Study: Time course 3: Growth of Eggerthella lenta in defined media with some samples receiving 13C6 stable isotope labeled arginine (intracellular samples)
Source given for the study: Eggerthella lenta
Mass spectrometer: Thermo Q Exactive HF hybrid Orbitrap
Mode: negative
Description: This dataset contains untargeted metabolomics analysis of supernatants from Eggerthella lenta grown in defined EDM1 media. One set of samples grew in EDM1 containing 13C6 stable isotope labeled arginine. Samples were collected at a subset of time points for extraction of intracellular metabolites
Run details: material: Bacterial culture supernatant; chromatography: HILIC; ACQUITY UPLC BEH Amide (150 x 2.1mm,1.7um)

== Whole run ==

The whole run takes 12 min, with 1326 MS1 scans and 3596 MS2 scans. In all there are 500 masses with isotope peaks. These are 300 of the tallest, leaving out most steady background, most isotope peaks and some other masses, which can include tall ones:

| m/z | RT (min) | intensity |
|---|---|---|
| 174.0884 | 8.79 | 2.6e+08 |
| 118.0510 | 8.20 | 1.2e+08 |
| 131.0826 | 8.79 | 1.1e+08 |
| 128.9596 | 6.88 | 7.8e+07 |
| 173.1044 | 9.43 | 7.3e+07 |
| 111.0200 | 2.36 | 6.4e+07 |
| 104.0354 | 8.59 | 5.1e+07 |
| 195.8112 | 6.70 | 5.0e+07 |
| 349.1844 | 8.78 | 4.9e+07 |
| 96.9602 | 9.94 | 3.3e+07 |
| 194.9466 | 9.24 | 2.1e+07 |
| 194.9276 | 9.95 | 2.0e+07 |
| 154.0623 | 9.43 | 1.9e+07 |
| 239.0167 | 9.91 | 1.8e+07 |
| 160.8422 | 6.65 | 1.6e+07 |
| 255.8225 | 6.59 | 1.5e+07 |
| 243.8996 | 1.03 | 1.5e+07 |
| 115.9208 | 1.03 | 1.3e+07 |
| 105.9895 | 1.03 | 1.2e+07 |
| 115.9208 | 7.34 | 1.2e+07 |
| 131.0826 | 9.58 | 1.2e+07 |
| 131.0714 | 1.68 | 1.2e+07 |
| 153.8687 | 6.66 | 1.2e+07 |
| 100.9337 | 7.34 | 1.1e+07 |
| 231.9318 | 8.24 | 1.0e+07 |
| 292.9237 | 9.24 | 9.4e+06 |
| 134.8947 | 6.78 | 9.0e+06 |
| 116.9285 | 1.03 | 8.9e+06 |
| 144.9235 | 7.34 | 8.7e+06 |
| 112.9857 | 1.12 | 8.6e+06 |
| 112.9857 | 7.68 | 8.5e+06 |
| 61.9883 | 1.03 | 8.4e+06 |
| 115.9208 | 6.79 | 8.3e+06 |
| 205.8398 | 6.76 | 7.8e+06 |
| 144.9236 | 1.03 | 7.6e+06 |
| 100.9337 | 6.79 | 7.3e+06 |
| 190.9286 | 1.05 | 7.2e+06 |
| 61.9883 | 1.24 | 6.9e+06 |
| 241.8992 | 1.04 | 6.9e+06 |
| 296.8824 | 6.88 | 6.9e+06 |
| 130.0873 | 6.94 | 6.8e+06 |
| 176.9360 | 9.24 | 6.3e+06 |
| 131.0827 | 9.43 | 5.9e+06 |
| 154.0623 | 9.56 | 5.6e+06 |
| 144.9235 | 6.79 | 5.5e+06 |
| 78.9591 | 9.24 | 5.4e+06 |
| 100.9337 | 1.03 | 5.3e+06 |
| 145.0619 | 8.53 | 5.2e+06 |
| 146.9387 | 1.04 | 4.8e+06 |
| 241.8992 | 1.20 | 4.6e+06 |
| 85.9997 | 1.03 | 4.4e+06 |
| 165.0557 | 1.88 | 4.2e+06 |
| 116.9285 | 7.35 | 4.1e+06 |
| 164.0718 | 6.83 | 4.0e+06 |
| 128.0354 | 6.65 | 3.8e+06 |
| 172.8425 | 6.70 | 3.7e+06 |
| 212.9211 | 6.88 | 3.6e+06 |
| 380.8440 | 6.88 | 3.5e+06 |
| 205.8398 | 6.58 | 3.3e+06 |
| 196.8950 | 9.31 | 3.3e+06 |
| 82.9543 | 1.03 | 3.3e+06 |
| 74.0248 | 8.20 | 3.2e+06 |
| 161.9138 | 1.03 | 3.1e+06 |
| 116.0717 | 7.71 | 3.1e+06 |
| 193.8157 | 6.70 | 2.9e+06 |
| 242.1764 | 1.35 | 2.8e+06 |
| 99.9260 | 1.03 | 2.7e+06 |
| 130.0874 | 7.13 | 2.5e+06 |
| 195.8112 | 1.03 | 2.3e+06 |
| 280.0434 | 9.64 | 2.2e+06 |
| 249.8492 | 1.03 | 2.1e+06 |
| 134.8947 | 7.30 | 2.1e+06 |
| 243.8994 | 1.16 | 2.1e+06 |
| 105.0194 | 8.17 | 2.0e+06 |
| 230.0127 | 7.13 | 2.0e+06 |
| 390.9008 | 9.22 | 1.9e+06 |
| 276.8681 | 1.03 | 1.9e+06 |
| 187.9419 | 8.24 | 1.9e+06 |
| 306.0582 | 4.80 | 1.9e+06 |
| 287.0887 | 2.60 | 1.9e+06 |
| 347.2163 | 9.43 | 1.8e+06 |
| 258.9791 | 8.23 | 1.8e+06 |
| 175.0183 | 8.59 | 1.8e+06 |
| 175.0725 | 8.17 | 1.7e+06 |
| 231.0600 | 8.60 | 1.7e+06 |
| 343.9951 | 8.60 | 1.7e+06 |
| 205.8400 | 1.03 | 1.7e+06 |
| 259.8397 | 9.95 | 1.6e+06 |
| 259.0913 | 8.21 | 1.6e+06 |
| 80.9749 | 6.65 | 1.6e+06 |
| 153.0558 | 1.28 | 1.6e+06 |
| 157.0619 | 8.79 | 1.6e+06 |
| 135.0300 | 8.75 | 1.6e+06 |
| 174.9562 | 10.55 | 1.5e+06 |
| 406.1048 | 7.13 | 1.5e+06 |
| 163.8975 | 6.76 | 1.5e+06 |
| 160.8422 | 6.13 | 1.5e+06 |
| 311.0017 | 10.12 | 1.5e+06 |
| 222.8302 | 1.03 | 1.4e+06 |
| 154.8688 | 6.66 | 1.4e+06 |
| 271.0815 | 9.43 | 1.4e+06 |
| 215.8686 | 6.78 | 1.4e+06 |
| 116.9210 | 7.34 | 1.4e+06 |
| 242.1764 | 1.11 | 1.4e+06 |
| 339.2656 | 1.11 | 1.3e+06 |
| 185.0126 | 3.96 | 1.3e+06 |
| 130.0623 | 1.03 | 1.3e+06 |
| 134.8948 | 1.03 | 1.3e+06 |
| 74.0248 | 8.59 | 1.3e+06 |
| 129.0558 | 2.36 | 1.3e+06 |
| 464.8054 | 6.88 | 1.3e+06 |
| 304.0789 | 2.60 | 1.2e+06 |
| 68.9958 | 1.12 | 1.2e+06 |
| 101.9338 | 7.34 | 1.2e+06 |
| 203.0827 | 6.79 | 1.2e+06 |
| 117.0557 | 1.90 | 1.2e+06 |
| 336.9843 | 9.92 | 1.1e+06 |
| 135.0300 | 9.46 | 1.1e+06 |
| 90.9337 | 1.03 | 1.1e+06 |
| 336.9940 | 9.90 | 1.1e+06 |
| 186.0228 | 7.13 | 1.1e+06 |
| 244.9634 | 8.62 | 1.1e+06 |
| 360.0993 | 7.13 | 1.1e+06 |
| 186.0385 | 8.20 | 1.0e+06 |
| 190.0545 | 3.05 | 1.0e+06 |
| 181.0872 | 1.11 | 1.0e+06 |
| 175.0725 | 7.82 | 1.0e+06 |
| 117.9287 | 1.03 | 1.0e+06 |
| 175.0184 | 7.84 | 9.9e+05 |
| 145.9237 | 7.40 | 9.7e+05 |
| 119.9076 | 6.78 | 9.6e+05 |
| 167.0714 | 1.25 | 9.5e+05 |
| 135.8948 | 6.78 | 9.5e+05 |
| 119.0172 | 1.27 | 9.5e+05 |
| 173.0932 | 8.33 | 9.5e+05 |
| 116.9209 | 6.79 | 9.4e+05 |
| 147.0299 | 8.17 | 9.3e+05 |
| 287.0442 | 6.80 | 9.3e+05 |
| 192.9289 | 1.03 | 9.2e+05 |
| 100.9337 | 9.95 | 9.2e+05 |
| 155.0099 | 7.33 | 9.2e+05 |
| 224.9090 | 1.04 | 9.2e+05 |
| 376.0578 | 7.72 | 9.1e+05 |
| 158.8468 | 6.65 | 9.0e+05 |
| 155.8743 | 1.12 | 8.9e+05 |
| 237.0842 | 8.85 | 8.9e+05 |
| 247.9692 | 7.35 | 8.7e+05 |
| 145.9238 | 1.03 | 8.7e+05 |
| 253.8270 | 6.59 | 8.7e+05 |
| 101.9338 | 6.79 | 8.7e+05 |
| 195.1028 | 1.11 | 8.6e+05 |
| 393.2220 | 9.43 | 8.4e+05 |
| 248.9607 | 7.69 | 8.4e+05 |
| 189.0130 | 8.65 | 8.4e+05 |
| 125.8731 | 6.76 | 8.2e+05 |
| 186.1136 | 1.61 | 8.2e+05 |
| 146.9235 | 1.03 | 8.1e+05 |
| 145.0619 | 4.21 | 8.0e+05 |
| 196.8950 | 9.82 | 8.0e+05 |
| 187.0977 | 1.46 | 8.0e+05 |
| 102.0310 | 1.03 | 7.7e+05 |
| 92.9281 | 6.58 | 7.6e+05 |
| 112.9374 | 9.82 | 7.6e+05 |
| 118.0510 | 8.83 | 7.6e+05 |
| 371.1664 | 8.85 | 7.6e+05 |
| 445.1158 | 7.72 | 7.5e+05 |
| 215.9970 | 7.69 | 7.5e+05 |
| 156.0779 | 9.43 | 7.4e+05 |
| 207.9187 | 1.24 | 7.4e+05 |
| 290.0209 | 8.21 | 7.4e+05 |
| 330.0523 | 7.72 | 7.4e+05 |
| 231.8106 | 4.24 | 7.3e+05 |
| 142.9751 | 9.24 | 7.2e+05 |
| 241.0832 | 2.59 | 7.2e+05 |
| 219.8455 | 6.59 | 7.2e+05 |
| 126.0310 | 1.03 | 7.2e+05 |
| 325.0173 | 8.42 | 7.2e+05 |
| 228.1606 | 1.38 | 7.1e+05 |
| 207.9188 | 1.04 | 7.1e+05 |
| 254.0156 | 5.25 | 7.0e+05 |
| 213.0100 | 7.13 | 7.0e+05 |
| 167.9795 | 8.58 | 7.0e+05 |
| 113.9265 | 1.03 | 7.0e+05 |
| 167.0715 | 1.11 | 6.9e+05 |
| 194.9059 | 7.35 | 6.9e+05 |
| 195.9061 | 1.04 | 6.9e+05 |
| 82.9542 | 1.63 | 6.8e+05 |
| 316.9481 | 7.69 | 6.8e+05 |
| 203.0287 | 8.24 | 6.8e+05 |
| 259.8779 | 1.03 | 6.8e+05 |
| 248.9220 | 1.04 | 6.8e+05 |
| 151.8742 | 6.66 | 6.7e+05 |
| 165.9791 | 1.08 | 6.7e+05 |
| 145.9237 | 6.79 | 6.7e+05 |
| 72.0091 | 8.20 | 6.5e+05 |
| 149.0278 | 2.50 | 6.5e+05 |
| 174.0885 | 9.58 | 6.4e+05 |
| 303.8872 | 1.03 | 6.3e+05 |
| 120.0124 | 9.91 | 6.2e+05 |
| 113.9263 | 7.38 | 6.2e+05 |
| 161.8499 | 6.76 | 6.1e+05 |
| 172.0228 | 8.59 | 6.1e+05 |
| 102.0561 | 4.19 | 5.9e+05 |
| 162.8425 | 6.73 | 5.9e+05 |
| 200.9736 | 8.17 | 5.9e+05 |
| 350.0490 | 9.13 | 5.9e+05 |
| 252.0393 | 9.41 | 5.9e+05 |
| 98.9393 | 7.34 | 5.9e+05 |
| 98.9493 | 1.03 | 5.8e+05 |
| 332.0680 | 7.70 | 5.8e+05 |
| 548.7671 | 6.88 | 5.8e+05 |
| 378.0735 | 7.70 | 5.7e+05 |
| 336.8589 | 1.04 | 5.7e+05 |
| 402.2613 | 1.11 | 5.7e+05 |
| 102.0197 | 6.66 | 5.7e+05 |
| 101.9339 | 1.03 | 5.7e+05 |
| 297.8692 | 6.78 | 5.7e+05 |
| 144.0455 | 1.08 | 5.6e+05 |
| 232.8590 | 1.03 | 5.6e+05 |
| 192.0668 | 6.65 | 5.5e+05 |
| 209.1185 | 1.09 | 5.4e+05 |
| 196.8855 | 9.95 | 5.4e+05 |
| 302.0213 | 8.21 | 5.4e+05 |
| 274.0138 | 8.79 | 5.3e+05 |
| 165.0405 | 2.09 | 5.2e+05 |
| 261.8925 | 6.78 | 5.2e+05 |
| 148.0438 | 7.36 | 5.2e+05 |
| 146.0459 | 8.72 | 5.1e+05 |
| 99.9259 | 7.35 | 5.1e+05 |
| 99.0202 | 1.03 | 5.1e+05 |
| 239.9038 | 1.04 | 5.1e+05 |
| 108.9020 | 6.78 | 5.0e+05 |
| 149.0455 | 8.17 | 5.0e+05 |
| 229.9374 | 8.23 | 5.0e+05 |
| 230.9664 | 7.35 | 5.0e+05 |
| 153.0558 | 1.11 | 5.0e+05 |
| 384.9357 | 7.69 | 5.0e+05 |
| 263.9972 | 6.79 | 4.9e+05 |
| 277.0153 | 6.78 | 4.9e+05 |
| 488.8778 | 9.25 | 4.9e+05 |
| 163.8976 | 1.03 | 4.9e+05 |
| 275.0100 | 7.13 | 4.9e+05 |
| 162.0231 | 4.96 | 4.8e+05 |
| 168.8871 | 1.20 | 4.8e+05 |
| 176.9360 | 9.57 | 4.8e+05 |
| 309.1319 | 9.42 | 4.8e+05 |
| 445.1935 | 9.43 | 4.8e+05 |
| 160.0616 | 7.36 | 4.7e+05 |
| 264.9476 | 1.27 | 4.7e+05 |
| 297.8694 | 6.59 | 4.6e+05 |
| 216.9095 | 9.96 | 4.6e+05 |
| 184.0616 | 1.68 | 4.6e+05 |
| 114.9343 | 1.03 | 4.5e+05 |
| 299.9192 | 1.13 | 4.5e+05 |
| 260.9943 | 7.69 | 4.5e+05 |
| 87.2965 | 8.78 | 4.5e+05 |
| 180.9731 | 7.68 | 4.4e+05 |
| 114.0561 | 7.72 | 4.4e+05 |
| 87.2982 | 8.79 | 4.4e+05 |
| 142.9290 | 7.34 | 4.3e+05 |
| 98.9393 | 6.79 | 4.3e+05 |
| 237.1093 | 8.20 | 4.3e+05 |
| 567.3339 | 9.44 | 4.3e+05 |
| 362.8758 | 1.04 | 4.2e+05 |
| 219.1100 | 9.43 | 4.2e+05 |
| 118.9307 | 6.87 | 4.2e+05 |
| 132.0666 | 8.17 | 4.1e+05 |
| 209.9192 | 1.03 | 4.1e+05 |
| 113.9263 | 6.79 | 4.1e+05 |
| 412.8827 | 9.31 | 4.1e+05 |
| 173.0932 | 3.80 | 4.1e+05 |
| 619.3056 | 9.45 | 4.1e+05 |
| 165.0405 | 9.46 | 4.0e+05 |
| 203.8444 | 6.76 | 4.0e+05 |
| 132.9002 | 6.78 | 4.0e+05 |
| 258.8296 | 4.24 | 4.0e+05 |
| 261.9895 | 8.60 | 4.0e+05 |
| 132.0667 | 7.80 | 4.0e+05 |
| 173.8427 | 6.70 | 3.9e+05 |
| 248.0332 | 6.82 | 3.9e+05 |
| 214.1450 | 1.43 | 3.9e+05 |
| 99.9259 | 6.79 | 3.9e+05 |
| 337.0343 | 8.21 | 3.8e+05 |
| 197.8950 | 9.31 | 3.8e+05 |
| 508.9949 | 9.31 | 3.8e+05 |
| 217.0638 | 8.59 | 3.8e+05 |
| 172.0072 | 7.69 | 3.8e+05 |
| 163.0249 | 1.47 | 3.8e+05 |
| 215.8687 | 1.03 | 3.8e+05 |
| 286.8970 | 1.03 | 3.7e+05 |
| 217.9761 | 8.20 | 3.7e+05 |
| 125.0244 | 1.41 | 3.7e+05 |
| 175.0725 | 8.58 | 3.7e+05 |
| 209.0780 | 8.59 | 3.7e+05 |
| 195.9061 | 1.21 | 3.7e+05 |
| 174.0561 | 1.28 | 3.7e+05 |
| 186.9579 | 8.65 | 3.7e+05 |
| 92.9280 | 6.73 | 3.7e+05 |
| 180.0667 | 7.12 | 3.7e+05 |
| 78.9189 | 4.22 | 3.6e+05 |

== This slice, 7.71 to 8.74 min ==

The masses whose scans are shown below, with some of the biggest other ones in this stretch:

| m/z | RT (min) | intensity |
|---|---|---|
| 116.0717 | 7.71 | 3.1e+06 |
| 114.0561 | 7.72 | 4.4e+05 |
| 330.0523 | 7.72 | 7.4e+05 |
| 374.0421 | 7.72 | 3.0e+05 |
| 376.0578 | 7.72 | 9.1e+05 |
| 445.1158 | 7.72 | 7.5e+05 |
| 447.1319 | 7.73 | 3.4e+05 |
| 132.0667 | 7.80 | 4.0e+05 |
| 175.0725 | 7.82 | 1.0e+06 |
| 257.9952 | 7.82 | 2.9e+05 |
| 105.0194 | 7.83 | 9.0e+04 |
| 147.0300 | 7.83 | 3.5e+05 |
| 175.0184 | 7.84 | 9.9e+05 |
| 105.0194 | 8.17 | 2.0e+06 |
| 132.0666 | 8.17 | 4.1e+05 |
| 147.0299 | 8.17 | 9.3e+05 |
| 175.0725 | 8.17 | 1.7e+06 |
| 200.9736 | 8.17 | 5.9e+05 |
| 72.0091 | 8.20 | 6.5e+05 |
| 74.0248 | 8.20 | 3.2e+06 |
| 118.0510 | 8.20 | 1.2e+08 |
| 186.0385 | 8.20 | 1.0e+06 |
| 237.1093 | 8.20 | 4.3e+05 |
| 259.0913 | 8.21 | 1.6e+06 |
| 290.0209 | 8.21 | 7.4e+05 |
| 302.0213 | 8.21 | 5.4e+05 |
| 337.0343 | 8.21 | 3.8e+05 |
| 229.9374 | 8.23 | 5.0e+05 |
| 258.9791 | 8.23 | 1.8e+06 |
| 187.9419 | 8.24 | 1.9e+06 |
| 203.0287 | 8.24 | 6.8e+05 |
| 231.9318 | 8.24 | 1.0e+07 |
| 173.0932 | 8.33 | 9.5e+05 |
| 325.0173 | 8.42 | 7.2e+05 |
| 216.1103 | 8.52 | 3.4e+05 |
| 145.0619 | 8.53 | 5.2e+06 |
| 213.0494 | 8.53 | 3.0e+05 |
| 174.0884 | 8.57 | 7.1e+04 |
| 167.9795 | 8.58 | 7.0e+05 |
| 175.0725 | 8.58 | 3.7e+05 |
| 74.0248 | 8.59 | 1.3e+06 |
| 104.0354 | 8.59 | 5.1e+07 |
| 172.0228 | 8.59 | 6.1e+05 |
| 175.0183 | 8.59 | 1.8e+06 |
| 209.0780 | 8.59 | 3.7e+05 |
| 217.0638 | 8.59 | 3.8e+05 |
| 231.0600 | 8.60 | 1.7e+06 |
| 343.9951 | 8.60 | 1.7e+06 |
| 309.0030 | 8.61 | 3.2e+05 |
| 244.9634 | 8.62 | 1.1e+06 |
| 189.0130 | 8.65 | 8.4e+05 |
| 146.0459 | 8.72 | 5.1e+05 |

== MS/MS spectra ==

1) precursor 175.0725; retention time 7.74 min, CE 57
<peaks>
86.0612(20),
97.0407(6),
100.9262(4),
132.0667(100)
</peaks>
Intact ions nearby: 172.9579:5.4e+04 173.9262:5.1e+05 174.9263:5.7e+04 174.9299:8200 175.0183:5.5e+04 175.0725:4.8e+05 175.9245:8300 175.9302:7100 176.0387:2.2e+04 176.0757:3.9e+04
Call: C6H11N2O4-; most likely C6H12N2O4 as [M-H]-. No structure assigned.
Peaks:
  132.0667 = C5H10NO3-
  97.0407 = C4H5N2O-
  86.0612 = C4H8NO-
Possible structures for C6H12N2O4 [M-H]- (probability):
  NC(=O)OCCCC(N)C(=O)O (in silico): 9%
  5-(carbamoylamino)-2-hydroxypentanoic acid, NC(=O)NCCCC(O)C(=O)O (in silico): 5%
  other: 86%

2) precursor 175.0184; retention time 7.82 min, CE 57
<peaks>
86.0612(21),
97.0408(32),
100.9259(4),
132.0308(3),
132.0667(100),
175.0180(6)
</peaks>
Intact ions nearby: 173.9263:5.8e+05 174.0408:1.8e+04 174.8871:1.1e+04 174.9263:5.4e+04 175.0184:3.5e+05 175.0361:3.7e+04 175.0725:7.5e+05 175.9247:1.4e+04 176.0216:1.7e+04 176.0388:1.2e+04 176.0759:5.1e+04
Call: C5H7N2O3S-; most likely C5H8N2O3S as [M-H]-. No structure assigned. Some main peaks are unassigned, so the spectrum may be mixed. The spectrum may be mixed.

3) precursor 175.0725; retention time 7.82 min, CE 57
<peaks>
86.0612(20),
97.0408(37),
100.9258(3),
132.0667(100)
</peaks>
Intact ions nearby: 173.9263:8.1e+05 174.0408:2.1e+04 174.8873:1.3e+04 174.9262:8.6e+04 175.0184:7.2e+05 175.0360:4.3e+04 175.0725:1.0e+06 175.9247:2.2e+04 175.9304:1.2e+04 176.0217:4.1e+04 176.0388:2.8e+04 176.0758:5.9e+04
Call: C6H11N2O4-; most likely C6H12N2O4 as [M-H]-. No structure assigned.
Peaks:
  132.0667 = C5H10NO3-
  97.0408 = C4H5N2O-
  86.0612 = C4H8NO-
Possible structures for C6H12N2O4 [M-H]- (probability):
  NC(=O)OCCCC(N)C(=O)O (in silico): 9%
  5-(carbamoylamino)-2-hydroxypentanoic acid, NC(=O)NCCCC(O)C(=O)O (in silico): 5%
  other: 86%

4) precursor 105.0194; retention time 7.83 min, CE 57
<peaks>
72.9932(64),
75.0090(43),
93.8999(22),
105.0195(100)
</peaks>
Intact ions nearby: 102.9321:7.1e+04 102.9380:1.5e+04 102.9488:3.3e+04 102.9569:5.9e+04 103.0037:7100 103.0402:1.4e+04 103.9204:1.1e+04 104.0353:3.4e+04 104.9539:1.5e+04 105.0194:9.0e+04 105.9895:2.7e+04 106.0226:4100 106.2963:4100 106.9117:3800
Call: Composition C3H5O4-; not identified further.
Peaks:
  105.0195 = C3H5O4- (precursor)
  75.0090 = C2H3O3-
  72.9932 = C2HO3-

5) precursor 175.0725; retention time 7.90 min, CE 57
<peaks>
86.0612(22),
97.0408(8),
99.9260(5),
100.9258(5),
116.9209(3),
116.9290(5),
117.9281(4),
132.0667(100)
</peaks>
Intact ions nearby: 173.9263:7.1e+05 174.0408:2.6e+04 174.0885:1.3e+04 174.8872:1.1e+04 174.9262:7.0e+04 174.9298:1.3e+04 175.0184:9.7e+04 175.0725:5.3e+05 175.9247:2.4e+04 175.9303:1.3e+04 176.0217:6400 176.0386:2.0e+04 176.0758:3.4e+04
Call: C6H11N2O4-; most likely C6H12N2O4 as [M-H]-. No structure assigned.
Peaks:
  132.0667 = C5H10NO3-
  97.0408 = C4H5N2O-
  86.0612 = C4H8NO-
Possible structures for C6H12N2O4 [M-H]- (probability):
  NC(=O)OCCCC(N)C(=O)O (in silico): 9%
  5-(carbamoylamino)-2-hydroxypentanoic acid, NC(=O)NCCCC(O)C(=O)O (in silico): 5%
  other: 86%

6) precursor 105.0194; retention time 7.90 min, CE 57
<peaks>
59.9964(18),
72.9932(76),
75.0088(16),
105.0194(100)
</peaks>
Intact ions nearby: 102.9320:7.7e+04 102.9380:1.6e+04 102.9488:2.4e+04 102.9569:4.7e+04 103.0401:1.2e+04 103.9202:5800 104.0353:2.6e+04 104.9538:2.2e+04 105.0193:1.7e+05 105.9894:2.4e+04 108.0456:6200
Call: Composition C3H5O4-; not identified further.
Peaks:
  105.0194 = C3H5O4- (precursor)
  75.0088 = C2H3O3-
  72.9932 = C2HO3-

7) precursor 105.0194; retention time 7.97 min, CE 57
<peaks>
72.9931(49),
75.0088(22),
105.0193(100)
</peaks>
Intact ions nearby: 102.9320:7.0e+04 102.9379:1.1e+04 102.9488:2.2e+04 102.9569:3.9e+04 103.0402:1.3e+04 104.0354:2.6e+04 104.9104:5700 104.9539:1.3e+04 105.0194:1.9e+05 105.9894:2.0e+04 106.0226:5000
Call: Composition C3H5O4-; not identified further. Class: Organooxygen compounds.
Peaks:
  105.0193 = C3H5O4- (precursor)
  75.0088 = C2H3O3-
  72.9931 = C2HO3-

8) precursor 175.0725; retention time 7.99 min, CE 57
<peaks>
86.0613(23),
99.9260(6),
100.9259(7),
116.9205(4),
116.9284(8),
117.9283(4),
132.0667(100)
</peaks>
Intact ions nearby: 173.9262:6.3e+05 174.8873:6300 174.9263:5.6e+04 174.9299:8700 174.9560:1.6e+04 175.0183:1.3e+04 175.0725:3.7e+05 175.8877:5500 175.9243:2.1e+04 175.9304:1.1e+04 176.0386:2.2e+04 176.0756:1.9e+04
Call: C6H11N2O4-; most likely C6H12N2O4 as [M-H]-. No structure assigned.
Peaks:
  132.0667 = C5H10NO3-
  86.0613 = C4H8NO-
Possible structures for C6H12N2O4 [M-H]- (probability):
  NC(=O)OCCCC(N)C(=O)O (in silico): 9%
  5-(carbamoylamino)-2-hydroxypentanoic acid, NC(=O)NCCCC(O)C(=O)O (in silico): 5%
  other: 86%

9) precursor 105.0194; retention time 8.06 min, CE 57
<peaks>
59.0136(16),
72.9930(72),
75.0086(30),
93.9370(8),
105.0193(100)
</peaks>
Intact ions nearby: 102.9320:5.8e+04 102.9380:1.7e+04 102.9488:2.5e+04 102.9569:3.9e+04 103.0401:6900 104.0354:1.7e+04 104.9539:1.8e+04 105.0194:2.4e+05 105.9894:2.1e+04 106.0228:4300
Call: Composition C3H5O4-; not identified further.
Peaks:
  105.0193 = C3H5O4- (precursor)
  75.0086 = C2H3O3-
  72.9930 = C2HO3-
  59.0136 = C2H3O2-

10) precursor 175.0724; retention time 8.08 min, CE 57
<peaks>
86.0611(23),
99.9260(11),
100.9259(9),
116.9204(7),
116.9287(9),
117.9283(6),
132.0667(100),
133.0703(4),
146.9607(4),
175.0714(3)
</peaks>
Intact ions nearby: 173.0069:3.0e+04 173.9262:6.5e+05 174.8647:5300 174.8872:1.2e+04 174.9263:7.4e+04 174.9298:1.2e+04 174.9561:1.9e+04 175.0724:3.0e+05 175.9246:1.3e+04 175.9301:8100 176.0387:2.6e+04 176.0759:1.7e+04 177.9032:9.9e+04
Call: C6H11N2O4-; most likely C6H12N2O4 as [M-H]-. No structure assigned.
Peaks:
  175.0714 = C6H11N2O4- (precursor)
  132.0667 = C5H10NO3-
  86.0611 = C4H8NO-
Possible structures for C6H12N2O4 [M-H]- (probability):
  NC(=O)OCCCC(N)C(=O)O (in silico): 9%
  5-(carbamoylamino)-2-hydroxypentanoic acid, NC(=O)NCCCC(O)C(=O)O (in silico): 5%
  other: 86%

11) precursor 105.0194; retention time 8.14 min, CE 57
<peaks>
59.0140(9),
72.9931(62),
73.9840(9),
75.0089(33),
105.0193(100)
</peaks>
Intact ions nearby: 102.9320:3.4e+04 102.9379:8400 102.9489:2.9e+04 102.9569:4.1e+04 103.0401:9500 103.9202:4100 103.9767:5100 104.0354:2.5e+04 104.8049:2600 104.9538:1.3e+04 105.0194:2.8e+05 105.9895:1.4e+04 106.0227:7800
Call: Composition C3H5O4-; not identified further.
Peaks:
  105.0193 = C3H5O4- (precursor)
  75.0089 = C2H3O3-
  72.9931 = C2HO3-
  59.0140 = C2H3O2-

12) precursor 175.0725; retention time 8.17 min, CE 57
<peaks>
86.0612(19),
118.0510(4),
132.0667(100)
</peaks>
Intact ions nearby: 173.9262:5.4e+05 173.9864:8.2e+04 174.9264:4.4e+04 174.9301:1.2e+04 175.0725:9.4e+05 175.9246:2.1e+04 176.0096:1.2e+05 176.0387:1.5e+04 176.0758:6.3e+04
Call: C6H11N2O4-; most likely C6H12N2O4 as [M-H]-. No structure assigned.
Peaks:
  132.0667 = C5H10NO3-
  86.0612 = C4H8NO-
Possible structures for C6H12N2O4 [M-H]- (probability):
  NC(=O)OCCCC(N)C(=O)O (in silico): 9%
  5-(carbamoylamino)-2-hydroxypentanoic acid, NC(=O)NCCCC(O)C(=O)O (in silico): 5%
  other: 86%

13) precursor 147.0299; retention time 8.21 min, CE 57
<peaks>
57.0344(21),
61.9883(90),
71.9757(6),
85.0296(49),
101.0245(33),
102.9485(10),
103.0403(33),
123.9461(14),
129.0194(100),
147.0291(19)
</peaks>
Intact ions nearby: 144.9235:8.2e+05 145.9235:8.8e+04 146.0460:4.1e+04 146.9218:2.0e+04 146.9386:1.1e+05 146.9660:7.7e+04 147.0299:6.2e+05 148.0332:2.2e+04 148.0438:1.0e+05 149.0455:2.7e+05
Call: 2-Hydroxyglutaric acid, C5H8O5, [M-H]-, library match (level 2). SMILES O=C(O)CCC(O)C(=O)O.
Peaks:
  147.0291 = C5H7O5- (precursor)
  129.0194 = C5H5O4-
  103.0403 = C4H7O3-
  101.0245 = C4H5O3-
  85.0296 = C4H5O2-
  57.0344 = C3H5O-

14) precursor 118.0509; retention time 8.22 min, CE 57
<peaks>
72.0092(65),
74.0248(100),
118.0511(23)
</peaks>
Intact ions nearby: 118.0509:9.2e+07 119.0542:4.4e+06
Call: C4H8NO3-; most likely C4H9NO3 as [M-H]-. No structure assigned.
Peaks:
  118.0511 = C4H8NO3- (precursor)
  74.0248 = C2H4NO2-
  72.0092 = C2H2NO2-
Possible structures for C4H9NO3 [M-H]- (probability):
  threonine, CC(O)C(N)C(=O)O: 40%
  O-methylserine, COCC(N)C(=O)O: 6%
  2,3-dihydroxybutanamide, CC(O)C(O)C(N)=O: 5%
  other: 49%

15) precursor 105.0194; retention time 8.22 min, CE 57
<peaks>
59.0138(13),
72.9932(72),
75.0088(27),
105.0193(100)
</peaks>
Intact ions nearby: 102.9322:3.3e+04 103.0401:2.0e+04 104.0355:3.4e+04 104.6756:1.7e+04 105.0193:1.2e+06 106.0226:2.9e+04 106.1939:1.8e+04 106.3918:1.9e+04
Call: Composition C3H5O4-; not identified further.
Peaks:
  105.0193 = C3H5O4- (precursor)
  75.0088 = C2H3O3-
  72.9932 = C2HO3-
  59.0138 = C2H3O2-

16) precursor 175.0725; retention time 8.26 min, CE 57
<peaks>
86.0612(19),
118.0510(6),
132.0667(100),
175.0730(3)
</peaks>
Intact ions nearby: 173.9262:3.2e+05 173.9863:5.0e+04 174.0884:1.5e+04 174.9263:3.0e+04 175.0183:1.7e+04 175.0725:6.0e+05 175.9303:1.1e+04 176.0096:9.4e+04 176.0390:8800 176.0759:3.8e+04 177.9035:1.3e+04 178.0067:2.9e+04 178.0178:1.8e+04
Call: C6H11N2O4-; most likely C6H12N2O4 as [M-H]-. No structure assigned.
Peaks:
  175.0730 = C6H11N2O4- (precursor)
  132.0667 = C5H10NO3-
  118.0510 = C4H8NO3-
  86.0612 = C4H8NO-
Possible structures for C6H12N2O4 [M-H]- (probability):
  NC(=O)OCCCC(N)C(=O)O (in silico): 9%
  5-(carbamoylamino)-2-hydroxypentanoic acid, NC(=O)NCCCC(O)C(=O)O (in silico): 5%
  other: 86%

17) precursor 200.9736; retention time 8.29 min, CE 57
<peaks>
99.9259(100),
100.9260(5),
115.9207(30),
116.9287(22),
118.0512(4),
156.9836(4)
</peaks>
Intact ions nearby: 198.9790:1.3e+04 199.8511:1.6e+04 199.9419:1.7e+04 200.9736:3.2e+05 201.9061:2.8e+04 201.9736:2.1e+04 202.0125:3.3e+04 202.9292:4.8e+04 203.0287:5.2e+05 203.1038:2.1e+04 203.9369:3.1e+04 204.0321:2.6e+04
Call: Reads as inorganic or metal-containing ion.

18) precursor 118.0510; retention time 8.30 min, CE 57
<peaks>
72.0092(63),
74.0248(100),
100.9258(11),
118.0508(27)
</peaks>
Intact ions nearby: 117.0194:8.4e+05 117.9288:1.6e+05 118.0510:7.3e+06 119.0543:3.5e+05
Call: threonine, CC(O)C(N)C(=O)O; C4H9NO3, [M-H]-. No standard was run. Class: Carboxylic acids and derivatives.
Peaks:
  118.0508 = C4H8NO3- (precursor)
  74.0248 = C2H4NO2- glycinate
  72.0092 = C2H2NO2-
Possible structures for C4H9NO3 [M-H]- (probability):
  threonine, CC(O)C(N)C(=O)O: 93%
  other: 7%

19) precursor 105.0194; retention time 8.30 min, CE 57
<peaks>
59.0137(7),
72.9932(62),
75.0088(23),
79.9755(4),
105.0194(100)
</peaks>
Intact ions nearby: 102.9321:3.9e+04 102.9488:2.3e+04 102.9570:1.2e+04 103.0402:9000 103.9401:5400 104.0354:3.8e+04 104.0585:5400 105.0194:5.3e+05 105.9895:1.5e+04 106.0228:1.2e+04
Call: Composition C3H5O4-; not identified further.
Peaks:
  105.0194 = C3H5O4- (precursor)
  75.0088 = C2H3O3-
  72.9932 = C2HO3-
  59.0137 = C2H3O2-

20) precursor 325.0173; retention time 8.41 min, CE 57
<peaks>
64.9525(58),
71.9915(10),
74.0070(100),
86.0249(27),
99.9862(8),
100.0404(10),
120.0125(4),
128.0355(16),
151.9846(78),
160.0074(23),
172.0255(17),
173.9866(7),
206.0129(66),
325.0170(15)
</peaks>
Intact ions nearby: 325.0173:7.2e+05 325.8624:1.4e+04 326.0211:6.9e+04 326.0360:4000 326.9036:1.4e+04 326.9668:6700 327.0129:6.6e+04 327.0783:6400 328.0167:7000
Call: C9H13N2O7S2-; most likely C9H14N2O7S2 as [M-H]-. No structure assigned.
Peaks:
  325.0170 = C9H13N2O7S2- (precursor)
  206.0129 = C6H8NO5S-
  173.9866 = C5H4NO4S-
  160.0074 = C5H6NO3S-
  128.0355 = C5H6NO3-
  120.0125 = C3H6NO2S-
  100.0404 = C4H6NO2-
  99.9862 = C3H2NOS-
  86.0249 = C3H4NO2-
  74.0070 = C2H4NS-
  71.9915 = C2H2NS-
  64.9525 = HS2-
Possible structures for C9H14N2O7S2 [M-H]- (probability):
  COC(=O)C(=O)NC(CSSCC(N)C(=O)O)C(=O)O (in silico): 13%
  COC(=O)C(CSSCC(N)C(=O)O)NC(=O)C(=O)O (in silico): 3%
  other: 84%

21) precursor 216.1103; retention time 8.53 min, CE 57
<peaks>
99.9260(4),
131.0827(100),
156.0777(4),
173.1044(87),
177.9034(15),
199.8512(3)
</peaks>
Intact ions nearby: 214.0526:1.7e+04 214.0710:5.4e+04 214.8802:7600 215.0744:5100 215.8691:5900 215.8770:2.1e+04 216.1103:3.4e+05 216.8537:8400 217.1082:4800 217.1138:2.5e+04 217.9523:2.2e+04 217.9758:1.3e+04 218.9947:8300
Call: C7H14N5O3-; most likely C7H15N5O3 as [M-H]-. No structure assigned.
Peaks:
  173.1044 = C6H13N4O2-
  156.0777 = C6H10N3O2-
  131.0827 = C5H11N2O2-

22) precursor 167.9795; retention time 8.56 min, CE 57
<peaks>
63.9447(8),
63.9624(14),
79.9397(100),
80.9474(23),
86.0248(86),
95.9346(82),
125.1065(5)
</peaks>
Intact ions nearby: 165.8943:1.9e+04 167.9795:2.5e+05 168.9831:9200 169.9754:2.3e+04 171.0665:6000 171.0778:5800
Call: Best ion formula, uncertain: C3H6NO3S2-. Class: Carboxylic acids and derivatives.
Peaks:
  86.0248 = C3H4NO2-
  80.9474 = HOS2-

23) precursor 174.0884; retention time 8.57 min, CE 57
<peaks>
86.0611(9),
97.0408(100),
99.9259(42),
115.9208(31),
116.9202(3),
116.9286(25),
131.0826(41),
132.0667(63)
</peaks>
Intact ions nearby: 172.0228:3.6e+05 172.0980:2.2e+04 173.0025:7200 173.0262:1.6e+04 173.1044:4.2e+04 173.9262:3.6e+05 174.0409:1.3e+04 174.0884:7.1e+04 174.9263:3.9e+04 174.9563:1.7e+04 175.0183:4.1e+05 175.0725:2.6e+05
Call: C6H12N3O3-; most likely C6H13N3O3 as [M-H]-. No structure assigned.
Peaks:
  132.0667 = C5H10NO3-
  131.0826 = C5H11N2O2-
  97.0408 = C4H5N2O-
  86.0611 = C4H8NO-
Possible structures for C6H13N3O3 [M-H]- (probability):
  Citrulline, NC(=O)NCCCC(N)C(=O)O: 10%
  5-Guanidino-2-hydroxypentanoic acid, N=C(N)NCCCC(O)C(=O)O: 8%
  N=C(N)OCCCC(N)C(=O)O: 4%
  other: 78%

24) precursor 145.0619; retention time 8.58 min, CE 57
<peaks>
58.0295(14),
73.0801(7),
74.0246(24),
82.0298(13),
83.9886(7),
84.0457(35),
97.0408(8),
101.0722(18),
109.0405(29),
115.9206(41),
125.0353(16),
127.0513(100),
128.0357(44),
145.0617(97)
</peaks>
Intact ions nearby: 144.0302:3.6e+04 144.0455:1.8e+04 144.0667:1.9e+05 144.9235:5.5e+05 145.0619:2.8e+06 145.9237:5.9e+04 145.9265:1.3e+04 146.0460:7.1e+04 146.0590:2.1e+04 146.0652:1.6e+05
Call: Neutral formula C5H10N2O3 ([M-H]-); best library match Glutamine, SMILES NC(CCC(=N)O)C(=O)O. The spectrum does not separate it from Ala-gly (CC(N)C(=O)NCC(=O)O).
Peaks:
  145.0617 = C5H9N2O3- (precursor)
  128.0357 = C5H6NO3-
  127.0513 = C5H7N2O2-
  109.0405 = C5H5N2O-
  101.0722 = C4H9N2O-
  84.0457 = C4H6NO-
  74.0246 = C2H4NO2-
  58.0295 = C2H4NO-

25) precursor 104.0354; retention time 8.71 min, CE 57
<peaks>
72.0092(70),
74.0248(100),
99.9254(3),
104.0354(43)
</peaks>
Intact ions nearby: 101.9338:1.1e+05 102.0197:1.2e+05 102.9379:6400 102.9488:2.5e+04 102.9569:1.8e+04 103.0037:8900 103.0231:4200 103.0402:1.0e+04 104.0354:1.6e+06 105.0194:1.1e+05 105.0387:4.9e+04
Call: Composition C3H6NO3-; not identified further.
Peaks:
  104.0354 = C3H6NO3- (precursor)
  74.0248 = C2H4NO2-
  72.0092 = C2H2NO2-

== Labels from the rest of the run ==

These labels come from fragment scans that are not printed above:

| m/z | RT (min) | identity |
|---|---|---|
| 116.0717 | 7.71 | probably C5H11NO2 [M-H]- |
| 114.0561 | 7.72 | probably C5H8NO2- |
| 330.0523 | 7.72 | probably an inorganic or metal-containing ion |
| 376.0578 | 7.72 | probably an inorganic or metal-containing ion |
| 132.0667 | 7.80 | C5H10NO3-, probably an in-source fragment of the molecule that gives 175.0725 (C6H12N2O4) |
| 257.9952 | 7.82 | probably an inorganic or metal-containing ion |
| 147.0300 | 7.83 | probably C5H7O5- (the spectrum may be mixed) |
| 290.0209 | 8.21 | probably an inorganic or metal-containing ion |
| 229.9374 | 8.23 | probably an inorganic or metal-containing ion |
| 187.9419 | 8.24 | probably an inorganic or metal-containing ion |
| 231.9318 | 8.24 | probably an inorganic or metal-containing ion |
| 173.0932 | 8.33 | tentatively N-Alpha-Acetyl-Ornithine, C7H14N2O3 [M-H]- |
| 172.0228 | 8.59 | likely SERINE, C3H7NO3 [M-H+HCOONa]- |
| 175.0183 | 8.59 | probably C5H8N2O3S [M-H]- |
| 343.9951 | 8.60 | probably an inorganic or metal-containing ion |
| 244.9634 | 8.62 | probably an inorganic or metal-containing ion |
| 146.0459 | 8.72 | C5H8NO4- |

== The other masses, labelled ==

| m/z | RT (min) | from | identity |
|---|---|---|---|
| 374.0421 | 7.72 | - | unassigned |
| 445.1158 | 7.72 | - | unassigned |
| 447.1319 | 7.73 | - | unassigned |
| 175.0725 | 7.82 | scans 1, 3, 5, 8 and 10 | probably C6H12N2O4 [M-H]- |
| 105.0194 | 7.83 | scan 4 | C3H5O4- |
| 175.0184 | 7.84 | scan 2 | probably C5H8N2O3S [M-H]- (the spectrum may be mixed) |
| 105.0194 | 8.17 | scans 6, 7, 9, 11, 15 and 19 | C3H5O4- |
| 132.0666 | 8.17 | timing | probably an in-source fragment of the molecule that gives 175.0725 (C6H12N2O4) |
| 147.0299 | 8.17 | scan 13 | putatively 2-Hydroxyglutaric acid, C5H8O5 [M-H]- |
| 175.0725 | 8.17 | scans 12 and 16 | probably C6H12N2O4 [M-H]- |
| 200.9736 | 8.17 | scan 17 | probably an inorganic or metal-containing ion |
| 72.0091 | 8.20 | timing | probably an in-source fragment of the molecule that gives 118.0510 (threonine) |
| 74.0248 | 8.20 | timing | probably an in-source fragment of the molecule that gives 118.0510 (threonine) |
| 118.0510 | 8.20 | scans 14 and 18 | threonine, C4H9NO3 [M-H]- |
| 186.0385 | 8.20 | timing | probably [M-H+HCOONa]- of the molecule that gives 118.0510 (threonine) |
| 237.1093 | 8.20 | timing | probably [2M-H]- of the molecule that gives 118.0510 (threonine) |
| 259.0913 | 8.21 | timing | probably [2M+Na-2H]- of the molecule that gives 118.0510 (threonine) |
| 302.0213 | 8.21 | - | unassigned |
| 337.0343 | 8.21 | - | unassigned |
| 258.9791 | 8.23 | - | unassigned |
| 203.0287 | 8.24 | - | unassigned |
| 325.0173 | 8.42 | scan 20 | probably C9H14N2O7S2 [M-H]- |
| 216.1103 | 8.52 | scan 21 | probably C7H15N5O3 [M-H]- |
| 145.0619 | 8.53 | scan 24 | putatively Glutamine or an isomer, C5H10N2O3 [M-H]- |
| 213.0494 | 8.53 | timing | probably [M-H+HCOONa]- of the molecule that gives 145.0619 (putatively Glutamine or an isomer) |
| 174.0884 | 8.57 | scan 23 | probably C6H13N3O3 [M-H]- |
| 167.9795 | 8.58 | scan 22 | tentatively C3H6NO3S2- |
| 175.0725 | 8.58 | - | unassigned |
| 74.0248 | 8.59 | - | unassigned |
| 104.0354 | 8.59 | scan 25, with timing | probably [M-H]- of the molecule that gives 172.0228 (likely SERINE) |
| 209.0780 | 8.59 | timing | probably [2M-H]- of the molecule that gives 172.0228 (likely SERINE) |
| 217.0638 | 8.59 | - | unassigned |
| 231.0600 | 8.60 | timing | probably [2M+Na-2H]- of the molecule that gives 172.0228 (likely SERINE) |
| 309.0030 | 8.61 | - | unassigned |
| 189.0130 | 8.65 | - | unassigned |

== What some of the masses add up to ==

- At 7.82 min, 2 masses probably come from one molecule, C6H12N2O4: 175.0725 [M-H]- and 132.0667 fragment.
- At 8.17 min, 2 masses probably come from one molecule, C6H12N2O4: 175.0725 [M-H]- and 132.0666 fragment.
- At 8.20 min, 6 masses probably come from one molecule, threonine (C4H9NO3): 118.0510 [M-H]-, 186.0385 [M-H+HCOONa]-, 237.1093 [2M-H]-, 259.0913 [2M+Na-2H]-, 72.0091 fragment and 74.0248 fragment.
- At 8.53 min, 2 masses probably come from one molecule, putatively Glutamine or an isomer (C5H10N2O3): 145.0619 [M-H]- and 213.0494 [M-H+HCOONa]-.
- At 8.59 min, 4 masses probably come from one molecule, likely SERINE (C3H7NO3): 172.0228 [M-H+HCOONa]-, 104.0354 [M-H]-, 209.0780 [2M-H]- and 231.0600 [2M+Na-2H]-.